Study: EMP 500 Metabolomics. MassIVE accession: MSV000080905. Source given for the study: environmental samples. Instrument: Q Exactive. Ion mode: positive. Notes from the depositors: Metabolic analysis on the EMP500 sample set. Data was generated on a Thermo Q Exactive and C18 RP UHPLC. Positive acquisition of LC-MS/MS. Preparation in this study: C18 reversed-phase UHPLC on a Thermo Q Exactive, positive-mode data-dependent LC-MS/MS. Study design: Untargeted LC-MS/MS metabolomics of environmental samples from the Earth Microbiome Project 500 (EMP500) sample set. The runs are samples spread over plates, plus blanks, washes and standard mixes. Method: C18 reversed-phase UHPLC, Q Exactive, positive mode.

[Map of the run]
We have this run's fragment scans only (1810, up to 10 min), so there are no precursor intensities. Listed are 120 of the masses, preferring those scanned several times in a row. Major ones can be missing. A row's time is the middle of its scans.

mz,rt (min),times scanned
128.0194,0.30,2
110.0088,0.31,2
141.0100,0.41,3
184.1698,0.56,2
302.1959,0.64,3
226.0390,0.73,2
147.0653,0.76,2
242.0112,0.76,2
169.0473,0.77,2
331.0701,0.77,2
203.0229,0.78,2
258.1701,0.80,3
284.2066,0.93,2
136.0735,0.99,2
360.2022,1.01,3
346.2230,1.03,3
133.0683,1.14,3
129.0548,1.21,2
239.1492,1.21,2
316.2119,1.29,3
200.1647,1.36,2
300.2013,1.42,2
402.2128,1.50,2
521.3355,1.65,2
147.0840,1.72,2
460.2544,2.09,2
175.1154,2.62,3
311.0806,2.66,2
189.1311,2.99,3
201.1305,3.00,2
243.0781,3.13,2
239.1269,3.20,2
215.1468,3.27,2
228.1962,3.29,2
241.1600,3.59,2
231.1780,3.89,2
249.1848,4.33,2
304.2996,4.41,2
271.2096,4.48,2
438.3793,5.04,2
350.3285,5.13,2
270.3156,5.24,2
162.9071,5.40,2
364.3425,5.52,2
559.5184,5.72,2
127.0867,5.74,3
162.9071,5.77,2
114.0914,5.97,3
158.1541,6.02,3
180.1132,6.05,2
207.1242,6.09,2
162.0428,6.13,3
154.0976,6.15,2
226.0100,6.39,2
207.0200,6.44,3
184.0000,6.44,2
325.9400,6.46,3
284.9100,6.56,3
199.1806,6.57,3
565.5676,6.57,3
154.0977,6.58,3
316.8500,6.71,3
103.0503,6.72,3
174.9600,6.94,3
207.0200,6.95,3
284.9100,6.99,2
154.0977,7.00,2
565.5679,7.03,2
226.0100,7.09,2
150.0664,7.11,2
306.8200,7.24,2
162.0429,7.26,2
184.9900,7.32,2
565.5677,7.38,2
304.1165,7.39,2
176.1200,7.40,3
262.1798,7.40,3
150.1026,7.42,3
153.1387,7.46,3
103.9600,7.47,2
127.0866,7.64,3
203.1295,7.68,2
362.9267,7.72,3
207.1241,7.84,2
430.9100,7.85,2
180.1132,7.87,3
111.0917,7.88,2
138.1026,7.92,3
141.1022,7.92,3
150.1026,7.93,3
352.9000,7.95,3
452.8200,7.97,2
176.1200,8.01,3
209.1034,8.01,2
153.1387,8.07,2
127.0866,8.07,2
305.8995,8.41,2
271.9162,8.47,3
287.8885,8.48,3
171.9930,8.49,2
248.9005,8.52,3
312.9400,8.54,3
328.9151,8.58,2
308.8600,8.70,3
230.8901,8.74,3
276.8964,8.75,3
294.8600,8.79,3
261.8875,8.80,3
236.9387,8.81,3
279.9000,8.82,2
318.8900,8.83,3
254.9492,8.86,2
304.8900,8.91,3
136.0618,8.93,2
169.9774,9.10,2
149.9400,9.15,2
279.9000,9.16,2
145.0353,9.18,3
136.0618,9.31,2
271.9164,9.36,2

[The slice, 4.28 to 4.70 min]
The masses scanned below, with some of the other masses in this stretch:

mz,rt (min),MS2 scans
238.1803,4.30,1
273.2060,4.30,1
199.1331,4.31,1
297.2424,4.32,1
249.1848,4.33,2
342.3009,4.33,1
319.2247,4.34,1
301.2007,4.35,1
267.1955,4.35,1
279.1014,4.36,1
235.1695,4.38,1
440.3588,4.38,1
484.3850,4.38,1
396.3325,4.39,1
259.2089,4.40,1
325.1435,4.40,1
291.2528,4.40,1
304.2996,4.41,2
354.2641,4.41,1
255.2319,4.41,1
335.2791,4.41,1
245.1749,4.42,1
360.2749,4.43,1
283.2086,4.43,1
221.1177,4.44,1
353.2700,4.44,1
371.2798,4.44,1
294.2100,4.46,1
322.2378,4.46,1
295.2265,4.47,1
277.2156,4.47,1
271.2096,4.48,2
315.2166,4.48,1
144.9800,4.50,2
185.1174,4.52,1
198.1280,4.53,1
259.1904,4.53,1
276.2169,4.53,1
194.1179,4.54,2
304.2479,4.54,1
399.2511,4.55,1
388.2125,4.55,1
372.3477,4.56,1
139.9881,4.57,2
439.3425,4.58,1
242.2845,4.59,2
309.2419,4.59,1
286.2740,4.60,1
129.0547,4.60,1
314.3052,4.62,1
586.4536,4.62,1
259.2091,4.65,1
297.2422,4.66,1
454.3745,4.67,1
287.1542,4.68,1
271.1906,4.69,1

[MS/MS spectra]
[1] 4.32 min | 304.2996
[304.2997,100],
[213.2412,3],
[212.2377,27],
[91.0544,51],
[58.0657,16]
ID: [M]+ of C21H38N; probably Benzododecinium, CCCCCCCCCCCC[N+](C)(C)Cc1ccccc1 or a near isomer. Likely class: Benzene and substituted derivatives.
Assigned peaks:
- m/z 58.0657 C3H8N+
- m/z 91.0544 C7H7+
- m/z 212.2377 C14H30N+ (loss of C7H8)
- m/z 304.2997 precursor

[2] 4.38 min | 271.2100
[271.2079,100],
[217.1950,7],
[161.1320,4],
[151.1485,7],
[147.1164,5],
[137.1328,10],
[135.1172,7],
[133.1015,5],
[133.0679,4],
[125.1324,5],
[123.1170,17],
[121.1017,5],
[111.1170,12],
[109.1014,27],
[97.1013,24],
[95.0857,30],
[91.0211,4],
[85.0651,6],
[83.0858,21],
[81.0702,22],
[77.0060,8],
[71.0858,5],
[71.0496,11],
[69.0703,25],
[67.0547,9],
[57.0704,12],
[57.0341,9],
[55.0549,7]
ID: Likely formula C16H30OS ([M+H]+, ion C16H31OS+). This scan alone may not settle the call.
Assigned peaks:
- m/z 55.0549 C4H7+
- m/z 57.0341 C3H5O+
- m/z 57.0704 C4H9+
- m/z 67.0547 C5H7+
- m/z 69.0703 C5H9+
- m/z 71.0496 C4H7O+
- m/z 71.0858 C5H11+
- m/z 77.0060 C2H5OS+ (loss of C14H26)
- m/z 81.0702 C6H9+ (loss of C10H22OS)
- m/z 83.0858 C6H11+ (loss of C10H20OS)
- m/z 85.0651 C5H9O+ (loss of C11H22S)
- m/z 91.0211 C3H7OS+ (loss of C13H24)
- m/z 95.0857 C7H11+ (loss of C9H20OS)
- m/z 97.1013 C7H13+ (loss of C9H18OS)
- m/z 109.1014 C8H13+ (loss of C8H18OS)
- m/z 111.1170 C8H15+ (loss of C8H16OS)
- m/z 121.1017 C9H13+
- m/z 123.1170 C9H15+ (loss of C7H16OS)
- m/z 125.1324 C9H17+ (loss of C7H14OS)
- m/z 133.0679 C6H13OS+ (loss of C10H18)
- m/z 133.1015 C10H13+
- m/z 135.1172 C10H15+
- m/z 137.1328 C10H17+ (loss of C6H14OS)
- m/z 147.1164 C11H15+
- m/z 151.1485 C11H19+ (loss of C5H12OS)
- m/z 217.1950 C16H25+
- m/z 271.2079 precursor

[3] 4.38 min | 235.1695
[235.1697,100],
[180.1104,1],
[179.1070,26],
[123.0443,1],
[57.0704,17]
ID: Likely 3,5-Ditert-butyl-4-hydroxybenzaldehyde, CC(C)(C)c1cc(C=O)cc(C(C)(C)C)c1O (C15H22O2, [M+H]+).
Possible structures for C15H22O2 [M+H]+ (probability):
- 3,5-Ditert-butyl-4-hydroxybenzaldehyde, CC(C)(C)c1cc(C=O)cc(C(C)(C)C)c1O, p=0.88
- 3,5-Di-tert-butylsalicylaldehyde, CC(C)(C)c1cc(C=O)c(O)c(C(C)(C)C)c1, p=0.06
- not listed, p=0.06
Assigned peaks:
- m/z 57.0704 C4H9+ (loss of C11H14O2)
- m/z 123.0443 C7H7O2+ (loss of C8H16)
- m/z 179.1070 C11H15O2+ (loss of C4H8)
- m/z 235.1697 precursor

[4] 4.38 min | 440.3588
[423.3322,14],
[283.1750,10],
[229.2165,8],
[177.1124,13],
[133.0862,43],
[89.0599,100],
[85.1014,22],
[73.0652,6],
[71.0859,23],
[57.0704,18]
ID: [M+NH4]+ of C22H46O7; a weak lead is CCCCCCCCCCOCCOCCOCCOCCOCCOCCO or something close to it. Likely class: Organooxygen compounds.
Assigned peaks:
- m/z 57.0704 C4H9+
- m/z 71.0859 C5H11+
- m/z 73.0652 C4H9O+
- m/z 85.1014 C6H13+
- m/z 89.0599 C4H9O2+
- m/z 133.0862 C6H13O3+
- m/z 177.1124 C8H17O4+
- m/z 229.2165 C14H29O2+
- m/z 283.1750 C12H27O7+ (loss of C10H23N)
- m/z 423.3322 C22H47O7+ (loss of NH3)

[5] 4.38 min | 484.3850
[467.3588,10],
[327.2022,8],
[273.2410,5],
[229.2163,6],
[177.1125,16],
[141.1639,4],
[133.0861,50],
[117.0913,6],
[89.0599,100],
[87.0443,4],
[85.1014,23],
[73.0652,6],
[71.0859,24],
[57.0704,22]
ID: [M+NH4]+ of C24H50O8; a weak lead is CCCCCCCCCCOCCOCCOCCOCCOCCOCCOCCO or something close to it.
Assigned peaks:
- m/z 57.0704 C4H9+
- m/z 71.0859 C5H11+
- m/z 73.0652 C4H9O+
- m/z 85.1014 C6H13+
- m/z 87.0443 C4H7O2+
- m/z 89.0599 C4H9O2+
- m/z 117.0913 C6H13O2+
- m/z 133.0861 C6H13O3+
- m/z 141.1639 C10H21+
- m/z 177.1125 C8H17O4+
- m/z 229.2163 C14H29O2+
- m/z 327.2022 C14H31O8+ (loss of C10H23N)
- m/z 467.3588 C24H51O8+ (loss of NH3)

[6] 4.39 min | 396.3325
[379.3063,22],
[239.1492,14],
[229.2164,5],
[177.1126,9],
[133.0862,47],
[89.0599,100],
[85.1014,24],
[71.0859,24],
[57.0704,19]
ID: [M+NH4]+ of C20H42O6; a weak lead is 2-[2-[2-[2-(2-decoxyethoxy)ethoxy]ethoxy]ethoxy]ethanol, CCCCCCCCCCOCCOCCOCCOCCOCCO or something close to it.
Assigned peaks:
- m/z 57.0704 C4H9+
- m/z 71.0859 C5H11+
- m/z 85.1014 C6H13+
- m/z 89.0599 C4H9O2+
- m/z 133.0862 C6H13O3+
- m/z 177.1126 C8H17O4+
- m/z 239.1492 C10H23O6+ (loss of C10H23N)
- m/z 379.3063 C20H43O6+ (loss of NH3)

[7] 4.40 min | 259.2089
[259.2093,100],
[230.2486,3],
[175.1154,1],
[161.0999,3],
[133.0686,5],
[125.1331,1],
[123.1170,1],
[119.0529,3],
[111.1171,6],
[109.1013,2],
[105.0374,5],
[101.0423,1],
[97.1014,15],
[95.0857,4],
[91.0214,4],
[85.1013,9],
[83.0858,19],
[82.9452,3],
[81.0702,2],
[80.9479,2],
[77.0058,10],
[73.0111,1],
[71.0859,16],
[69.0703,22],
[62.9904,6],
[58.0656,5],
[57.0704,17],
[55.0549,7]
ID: Best ion formula, uncertain: C15H31OS+.
Possible structures for C15H30OS [M+H]+ (probability):
- 1-sulfinylpentadecane, CCCCCCCCCCCCCCC=S=O, p=0.10
- not listed, p=0.90
Assigned peaks:
- m/z 55.0549 C4H7+
- m/z 57.0704 C4H9+
- m/z 62.9904 CH3OS+ (loss of C14H28)
- m/z 69.0703 C5H9+ (loss of C10H22OS)
- m/z 71.0859 C5H11+ (loss of C10H20OS)
- m/z 73.0111 C3H5S+ (loss of C12H26O)
- m/z 77.0058 C2H5OS+ (loss of C13H26)
- m/z 81.0702 C6H9+
- m/z 83.0858 C6H11+ (loss of C9H20OS)
- m/z 85.1013 C6H13+ (loss of C9H18OS)
- m/z 91.0214 C3H7OS+ (loss of C12H24)
- m/z 95.0857 C7H11+
- m/z 97.1014 C7H13+ (loss of C8H18OS)
- m/z 101.0423 C5H9S+ (loss of C10H22O)
- m/z 105.0374 C4H9OS+ (loss of C11H22)
- m/z 109.1013 C8H13+
- m/z 111.1171 C8H15+ (loss of C7H16OS)
- m/z 119.0529 C5H11OS+ (loss of C10H20)
- m/z 123.1170 C9H15+
- m/z 125.1331 C9H17+ (loss of C6H14OS)
- m/z 133.0686 C6H13OS+ (loss of C9H18)
- m/z 161.0999 C8H17OS+ (loss of C7H14)
- m/z 175.1154 C9H19OS+ (loss of C6H12)
- m/z 259.2093 precursor

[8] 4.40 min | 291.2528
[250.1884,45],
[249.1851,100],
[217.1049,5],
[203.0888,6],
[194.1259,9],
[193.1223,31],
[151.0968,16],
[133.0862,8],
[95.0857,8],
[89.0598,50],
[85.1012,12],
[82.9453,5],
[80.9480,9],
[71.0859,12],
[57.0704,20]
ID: Composition C16H35O4+; not identified further. Much of the strong signal is not assigned to this ion.

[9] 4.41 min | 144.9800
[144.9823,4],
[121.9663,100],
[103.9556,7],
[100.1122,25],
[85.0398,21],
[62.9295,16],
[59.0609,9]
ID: Formula: undetermined. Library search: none.

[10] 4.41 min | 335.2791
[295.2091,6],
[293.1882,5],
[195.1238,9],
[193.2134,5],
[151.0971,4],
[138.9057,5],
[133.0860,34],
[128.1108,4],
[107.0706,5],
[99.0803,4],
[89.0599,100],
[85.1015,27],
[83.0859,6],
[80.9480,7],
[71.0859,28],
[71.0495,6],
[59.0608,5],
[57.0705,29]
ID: [M+H]+ of C18H38O5; a weak lead is 2-[2-[2-(2-decoxyethoxy)ethoxy]ethoxy]ethanol, CCCCCCCCCCOCCOCCOCCOCCO or something close to it.
Assigned peaks:
- m/z 57.0705 C4H9+
- m/z 71.0495 C4H7O+
- m/z 71.0859 C5H11+
- m/z 83.0859 C6H11+
- m/z 85.1015 C6H13+
- m/z 99.0803 C6H11O+
- m/z 107.0706 C4H11O3+
- m/z 151.0971 C6H15O4+ (loss of C12H24O)
- m/z 195.1238 C8H19O5+ (loss of C10H20)

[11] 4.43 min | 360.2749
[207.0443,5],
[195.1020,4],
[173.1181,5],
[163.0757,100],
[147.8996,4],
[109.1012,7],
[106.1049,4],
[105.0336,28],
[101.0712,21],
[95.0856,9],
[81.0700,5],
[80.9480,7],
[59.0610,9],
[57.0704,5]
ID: Best ion formula, uncertain: C19H38NO5+.
Possible structures for C19H34O5 [M+NH4]+ (probability):
- [2-(hydroxymethyl)-5-oxooxolan-3-yl] tetradecanoate, CCCCCCCCCCCCCC(=O)OC1CC(=O)OC1CO, p=0.12
- bis(2-methylpropyl) 2-cyclohexyl-3-methoxybutanedioate, COC(C(=O)OCC(C)C)C(C(=O)OCC(C)C)C1CCCCC1, p=0.04
- not listed, p=0.84
Assigned peaks:
- m/z 57.0704 C4H9+
- m/z 81.0700 C6H9+
- m/z 95.0856 C7H11+
- m/z 105.0336 C7H5O+
- m/z 109.1012 C8H13+
- m/z 163.0757 C10H11O2+
- m/z 173.1181 C9H17O3+ (loss of C10H21NO2)
- m/z 195.1020 C11H15O3+

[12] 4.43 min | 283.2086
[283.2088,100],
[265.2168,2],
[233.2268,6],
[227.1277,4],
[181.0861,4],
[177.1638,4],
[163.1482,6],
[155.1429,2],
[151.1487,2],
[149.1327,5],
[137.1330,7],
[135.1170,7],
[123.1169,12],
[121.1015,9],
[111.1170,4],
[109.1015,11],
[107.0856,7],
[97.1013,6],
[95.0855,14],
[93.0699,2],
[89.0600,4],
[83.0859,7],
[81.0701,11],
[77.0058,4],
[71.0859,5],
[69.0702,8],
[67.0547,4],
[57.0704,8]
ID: Best ion formula, uncertain: C17H31OS+.
Assigned peaks:
- m/z 57.0704 C4H9+
- m/z 67.0547 C5H7+
- m/z 69.0702 C5H9+
- m/z 71.0859 C5H11+
- m/z 77.0058 C2H5OS+
- m/z 81.0701 C6H9+
- m/z 83.0859 C6H11+
- m/z 93.0699 C7H9+ (loss of C10H22OS)
- m/z 95.0855 C7H11+ (loss of C10H20OS)
- m/z 97.1013 C7H13+ (loss of C10H18OS)
- m/z 107.0856 C8H11+ (loss of C9H20OS)
- m/z 109.1015 C8H13+ (loss of C9H18OS)
- m/z 111.1170 C8H15+ (loss of C9H16OS)
- m/z 121.1015 C9H13+ (loss of C8H18OS)
- m/z 123.1169 C9H15+ (loss of C8H16OS)
- m/z 135.1170 C10H15+ (loss of C7H16OS)
- m/z 137.1330 C10H17+ (loss of C7H14OS)
- m/z 149.1327 C11H17+ (loss of C6H14OS)
- m/z 151.1487 C11H19+ (loss of C6H12OS)
- m/z 155.1429 C10H19O+ (loss of C7H12S)
- m/z 163.1482 C12H19+ (loss of C5H12OS)
- m/z 177.1638 C13H21+ (loss of C4H10OS)
- m/z 233.2268 C17H29+ (loss of H2OS)
- m/z 283.2088 precursor

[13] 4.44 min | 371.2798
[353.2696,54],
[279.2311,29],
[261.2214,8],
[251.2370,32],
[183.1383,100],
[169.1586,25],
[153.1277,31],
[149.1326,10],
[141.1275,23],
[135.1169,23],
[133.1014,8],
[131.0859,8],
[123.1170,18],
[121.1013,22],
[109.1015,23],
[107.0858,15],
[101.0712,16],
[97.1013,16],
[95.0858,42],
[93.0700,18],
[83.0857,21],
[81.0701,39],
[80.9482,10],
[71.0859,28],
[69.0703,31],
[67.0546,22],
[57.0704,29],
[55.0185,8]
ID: A weak lead: MG 18:2;O, C21H38O5, [M+H]+.
Assigned peaks:
- m/z 55.0185 C3H3O+
- m/z 57.0704 C4H9+
- m/z 67.0546 C5H7+
- m/z 69.0703 C5H9+
- m/z 71.0859 C5H11+
- m/z 81.0701 C6H9+
- m/z 83.0857 C6H11+
- m/z 93.0700 C7H9+
- m/z 95.0858 C7H11+
- m/z 97.1013 C7H13+
- m/z 107.0858 C8H11+
- m/z 109.1015 C8H13+
- m/z 121.1013 C9H13+
- m/z 123.1170 C9H15+
- m/z 131.0859 C10H11+
- m/z 133.1014 C10H13+
- m/z 135.1169 C10H15+
- m/z 141.1275 C9H17O+
- m/z 149.1326 C11H17+
- m/z 153.1277 C10H17O+
- m/z 169.1586 C11H21O+
- m/z 183.1383 C11H19O2+ (loss of C10H20O3)
- m/z 251.2370 C17H31O+ (loss of C4H8O4)
- m/z 261.2214 C18H29O+
- m/z 279.2311 C18H31O2+ (loss of C3H8O3)
- m/z 353.2696 C21H37O4+ (loss of H2O)

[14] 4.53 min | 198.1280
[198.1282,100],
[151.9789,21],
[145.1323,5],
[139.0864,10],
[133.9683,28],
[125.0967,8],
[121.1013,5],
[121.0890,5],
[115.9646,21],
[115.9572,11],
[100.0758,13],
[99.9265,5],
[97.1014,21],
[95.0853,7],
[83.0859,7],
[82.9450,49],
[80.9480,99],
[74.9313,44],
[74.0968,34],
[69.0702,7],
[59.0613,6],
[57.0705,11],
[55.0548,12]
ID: Low-mass fragments fit 74.0968 C4H12N+. Formula: undetermined. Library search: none.

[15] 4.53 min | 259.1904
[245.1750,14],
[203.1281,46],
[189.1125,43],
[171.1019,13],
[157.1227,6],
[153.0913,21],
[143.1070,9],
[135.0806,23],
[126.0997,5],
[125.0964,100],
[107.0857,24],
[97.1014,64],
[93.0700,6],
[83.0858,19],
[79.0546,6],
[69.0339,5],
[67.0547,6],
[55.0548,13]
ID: Likely formula C14H26O4 ([M+H]+, ion C14H27O4+).
Possible structures for C14H26O4 [M+H]+ (probability):
- 9-(3-methylbutoxy)-9-oxononanoic acid, CC(C)CCOC(=O)CCCCCCCC(=O)O, p=0.33
- 9-oxo-9-pentoxynonanoic acid, CCCCCOC(=O)CCCCCCCC(=O)O, p=0.14
- 8-hexanoyloxyoctanoic acid, CCCCCC(=O)OCCCCCCCC(=O)O (in silico), p=0.04
- not listed, p=0.49
Assigned peaks:
- m/z 55.0548 C4H7+
- m/z 67.0547 C5H7+ (loss of C9H20O4)
- m/z 69.0339 C4H5O+ (loss of C10H22O3)
- m/z 79.0546 C6H7+
- m/z 83.0858 C6H11+ (loss of C8H16O4)
- m/z 93.0700 C7H9+
- m/z 97.1014 C7H13+ (loss of C7H14O4)
- m/z 107.0857 C8H11+
- m/z 125.0964 C8H13O+ (loss of C6H14O3)
- m/z 135.0806 C9H11O+
- m/z 143.1070 C8H15O2+ (loss of C6H12O2)
- m/z 157.1227 C9H17O2+ (loss of C5H10O2)
- m/z 171.1019 C9H15O3+ (loss of C5H12O)
- m/z 189.1125 C9H17O4+ (loss of C5H10)
- m/z 203.1281 C10H19O4+ (loss of C4H8)
- m/z 245.1750 C13H25O4+ (loss of CH2)

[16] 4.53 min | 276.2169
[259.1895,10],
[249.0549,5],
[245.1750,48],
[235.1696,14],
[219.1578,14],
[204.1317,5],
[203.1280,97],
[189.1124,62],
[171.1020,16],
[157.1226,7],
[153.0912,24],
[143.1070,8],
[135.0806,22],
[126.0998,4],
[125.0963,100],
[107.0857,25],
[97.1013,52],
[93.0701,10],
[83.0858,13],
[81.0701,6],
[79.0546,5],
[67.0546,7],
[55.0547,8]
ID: Comes out with scan 15, and together they fit one molecule, C14H26O4, as [M+H]+ there and [M+NH4]+ here. That would make the ion C14H30NO4+.
Assigned peaks:
- m/z 55.0547 C4H7+
- m/z 67.0546 C5H7+
- m/z 79.0546 C6H7+
- m/z 81.0701 C6H9+
- m/z 83.0858 C6H11+ (loss of C8H19NO4)
- m/z 93.0701 C7H9+
- m/z 97.1013 C7H13+ (loss of C7H17NO4)
- m/z 107.0857 C8H11+
- m/z 125.0963 C8H13O+
- m/z 135.0806 C9H11O+
- m/z 143.1070 C8H15O2+ (loss of C6H15NO2)
- m/z 157.1226 C9H17O2+ (loss of C5H13NO2)
- m/z 189.1124 C9H17O4+ (loss of C5H13N)
- m/z 203.1280 C10H19O4+ (loss of C4H11N)
- m/z 245.1750 C13H25O4+ (loss of CH5N)
- m/z 259.1895 C14H27O4+ (loss of NH3)

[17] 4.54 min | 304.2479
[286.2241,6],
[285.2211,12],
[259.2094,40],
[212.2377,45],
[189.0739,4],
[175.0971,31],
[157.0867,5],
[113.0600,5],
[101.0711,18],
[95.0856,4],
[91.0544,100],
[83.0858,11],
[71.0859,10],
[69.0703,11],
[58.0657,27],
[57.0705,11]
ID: Low-mass fragments fit 101.0711 C4H9N2O+, 91.0544 C7H7+, 83.0858 C6H11+, 71.0859 C5H11+, 69.0703 C5H9+, 58.0657 C3H8N+, 57.0705 C4H9+. Possible markers: 91.0544 (benzyl or tropylium). Formula: undetermined. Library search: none.

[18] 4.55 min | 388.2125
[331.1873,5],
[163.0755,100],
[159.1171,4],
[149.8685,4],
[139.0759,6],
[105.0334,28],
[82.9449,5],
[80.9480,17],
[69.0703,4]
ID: Composition C22H30NO5+; not identified further. This scan alone may not settle the call.
Assigned peaks:
- m/z 69.0703 C5H9+
- m/z 105.0334 C7H5O+
- m/z 139.0759 C8H11O2+
- m/z 159.1171 C12H15+
- m/z 163.0755 C10H11O2+

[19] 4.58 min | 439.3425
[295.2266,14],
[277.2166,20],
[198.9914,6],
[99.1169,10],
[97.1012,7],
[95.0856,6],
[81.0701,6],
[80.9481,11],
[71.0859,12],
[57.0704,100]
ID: Candidate ion formulas, none certain: C26H47O5+ 0.81. The first would be C26H46O5 as [M+H]+. If C26H47O5+: fragment formulas: 295.2266 C18H31O3+, 277.2166 C18H29O2+, 99.1169 C7H15+, 97.1012 C7H13+, 95.0856 C7H11+, 81.0701 C6H9+, 71.0859 C5H11+, 57.0704 C4H9+. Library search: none.

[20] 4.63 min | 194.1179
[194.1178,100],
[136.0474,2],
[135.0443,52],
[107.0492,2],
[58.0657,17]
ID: Likely formula C11H16NO2 ([M]+, ion C11H16NO2+).
Possible structures for C11H16NO2 [M]+ (probability):
- (4-carboxyphenyl)methyl-trimethylazanium, C[N+](C)(C)Cc1ccc(C(=O)O)cc1, p=0.57
- (3-carboxyphenyl)methyl-trimethylazanium, C[N+](C)(C)Cc1cccc(C(=O)O)c1, p=0.06
- not listed, p=0.37
Assigned peaks:
- m/z 58.0657 C3H8N+ (loss of C8H8O2)
- m/z 107.0492 C7H7O+ (loss of C4H9NO)
- m/z 135.0443 C8H7O2+ (loss of C3H9N)
- m/z 194.1178 precursor

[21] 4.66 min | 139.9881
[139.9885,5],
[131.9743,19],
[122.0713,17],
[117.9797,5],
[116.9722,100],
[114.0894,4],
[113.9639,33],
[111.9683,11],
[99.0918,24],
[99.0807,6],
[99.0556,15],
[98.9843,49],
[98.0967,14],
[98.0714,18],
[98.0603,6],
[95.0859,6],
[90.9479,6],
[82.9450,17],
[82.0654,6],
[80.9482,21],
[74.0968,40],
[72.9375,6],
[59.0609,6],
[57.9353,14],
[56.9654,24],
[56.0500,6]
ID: Likely inorganic or metal-containing ion. This scan alone may not settle the call.

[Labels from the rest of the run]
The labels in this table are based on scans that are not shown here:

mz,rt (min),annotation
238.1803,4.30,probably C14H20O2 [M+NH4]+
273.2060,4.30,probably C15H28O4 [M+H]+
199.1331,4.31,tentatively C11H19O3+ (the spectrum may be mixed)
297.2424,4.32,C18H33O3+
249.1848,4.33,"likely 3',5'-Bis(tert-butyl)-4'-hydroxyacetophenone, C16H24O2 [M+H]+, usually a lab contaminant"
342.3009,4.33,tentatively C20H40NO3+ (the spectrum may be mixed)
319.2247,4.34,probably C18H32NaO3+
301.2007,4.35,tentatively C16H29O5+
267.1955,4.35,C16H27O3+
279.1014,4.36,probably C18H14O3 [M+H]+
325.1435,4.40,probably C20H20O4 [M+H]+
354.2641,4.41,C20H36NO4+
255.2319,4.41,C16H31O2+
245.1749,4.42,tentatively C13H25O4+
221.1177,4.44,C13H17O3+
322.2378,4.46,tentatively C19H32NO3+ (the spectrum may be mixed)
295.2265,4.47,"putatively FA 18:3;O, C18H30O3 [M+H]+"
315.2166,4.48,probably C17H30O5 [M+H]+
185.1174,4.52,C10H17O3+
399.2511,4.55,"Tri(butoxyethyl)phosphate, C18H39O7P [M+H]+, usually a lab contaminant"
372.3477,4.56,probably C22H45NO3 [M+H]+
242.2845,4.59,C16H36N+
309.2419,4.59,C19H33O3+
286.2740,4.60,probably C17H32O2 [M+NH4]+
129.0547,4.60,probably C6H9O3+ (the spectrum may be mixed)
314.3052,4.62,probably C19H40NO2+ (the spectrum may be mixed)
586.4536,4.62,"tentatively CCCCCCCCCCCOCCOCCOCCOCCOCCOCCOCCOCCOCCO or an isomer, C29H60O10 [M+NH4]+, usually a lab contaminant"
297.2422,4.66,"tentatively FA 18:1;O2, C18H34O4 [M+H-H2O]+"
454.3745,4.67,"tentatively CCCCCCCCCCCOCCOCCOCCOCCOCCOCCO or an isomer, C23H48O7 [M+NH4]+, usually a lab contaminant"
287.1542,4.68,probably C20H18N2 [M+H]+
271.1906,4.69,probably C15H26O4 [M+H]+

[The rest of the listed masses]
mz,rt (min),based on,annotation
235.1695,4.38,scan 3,"likely 3,5-Ditert-butyl-4-hydroxybenzaldehyde, C15H22O2 [M+H]+, usually a lab contaminant"
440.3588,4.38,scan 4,"tentatively CCCCCCCCCCOCCOCCOCCOCCOCCOCCO or an isomer, C22H46O7 [M+NH4]+, usually a lab contaminant"
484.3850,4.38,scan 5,"tentatively CCCCCCCCCCOCCOCCOCCOCCOCCOCCOCCO or an isomer, C24H50O8 [M+NH4]+, usually a lab contaminant"
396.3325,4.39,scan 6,"tentatively 2-[2-[2-[2-(2-decoxyethoxy)ethoxy]ethoxy]ethoxy]ethanol or an isomer, C20H42O6 [M+NH4]+, usually a lab contaminant"
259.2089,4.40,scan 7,tentatively C15H31OS+
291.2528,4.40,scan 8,probably C16H35O4+ (the spectrum may be mixed)
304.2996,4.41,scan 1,"likely Benzododecinium or an isomer, C21H38N [M]+, usually a lab contaminant"
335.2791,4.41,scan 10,"tentatively 2-[2-[2-(2-decoxyethoxy)ethoxy]ethoxy]ethanol or an isomer, C18H38O5 [M+H]+, usually a lab contaminant"
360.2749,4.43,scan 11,tentatively C19H38NO5+
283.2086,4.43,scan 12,tentatively C17H31OS+
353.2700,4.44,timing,probably [M+H-H2O]+ of the molecule that gives 371.2798 (tentatively MG 18:2;O)
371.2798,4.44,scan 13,"tentatively MG 18:2;O, C21H38O5 [M+H]+"
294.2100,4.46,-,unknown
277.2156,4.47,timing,probably [M+H-H2O]+ of the molecule that gives 295.2265 (putatively FA 18:3;O)
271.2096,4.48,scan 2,probably C16H30OS [M+H]+
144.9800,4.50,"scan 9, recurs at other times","unknown (perhaps background, or a peak's tail)"
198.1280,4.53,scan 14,unknown
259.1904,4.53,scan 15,probably C14H26O4 [M+H]+
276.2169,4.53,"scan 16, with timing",probably [M+NH4]+ of the molecule that gives 259.1904 (C14H26O4)
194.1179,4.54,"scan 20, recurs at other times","probably C11H16NO2 [M]+ (perhaps background, or a peak's tail)"
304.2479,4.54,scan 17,unknown
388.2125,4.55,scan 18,probably C22H30NO5+
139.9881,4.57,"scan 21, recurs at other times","probably an inorganic or metal-containing ion (perhaps background, or a peak's tail)"
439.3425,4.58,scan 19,unknown
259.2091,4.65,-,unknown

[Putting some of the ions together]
- At 4.44 min, 2 masses probably come from one molecule, tentatively MG 18:2;O (C21H38O5): 371.2798 [M+H]+ and 353.2700 [M+H-H2O]+.
- At 4.47 min, 2 masses probably come from one molecule, putatively FA 18:3;O (C18H30O3): 295.2265 [M+H]+ and 277.2156 [M+H-H2O]+.
- At 4.53 min, 2 masses probably come from one molecule, C14H26O4: 259.1904 [M+H]+ and 276.2169 [M+NH4]+.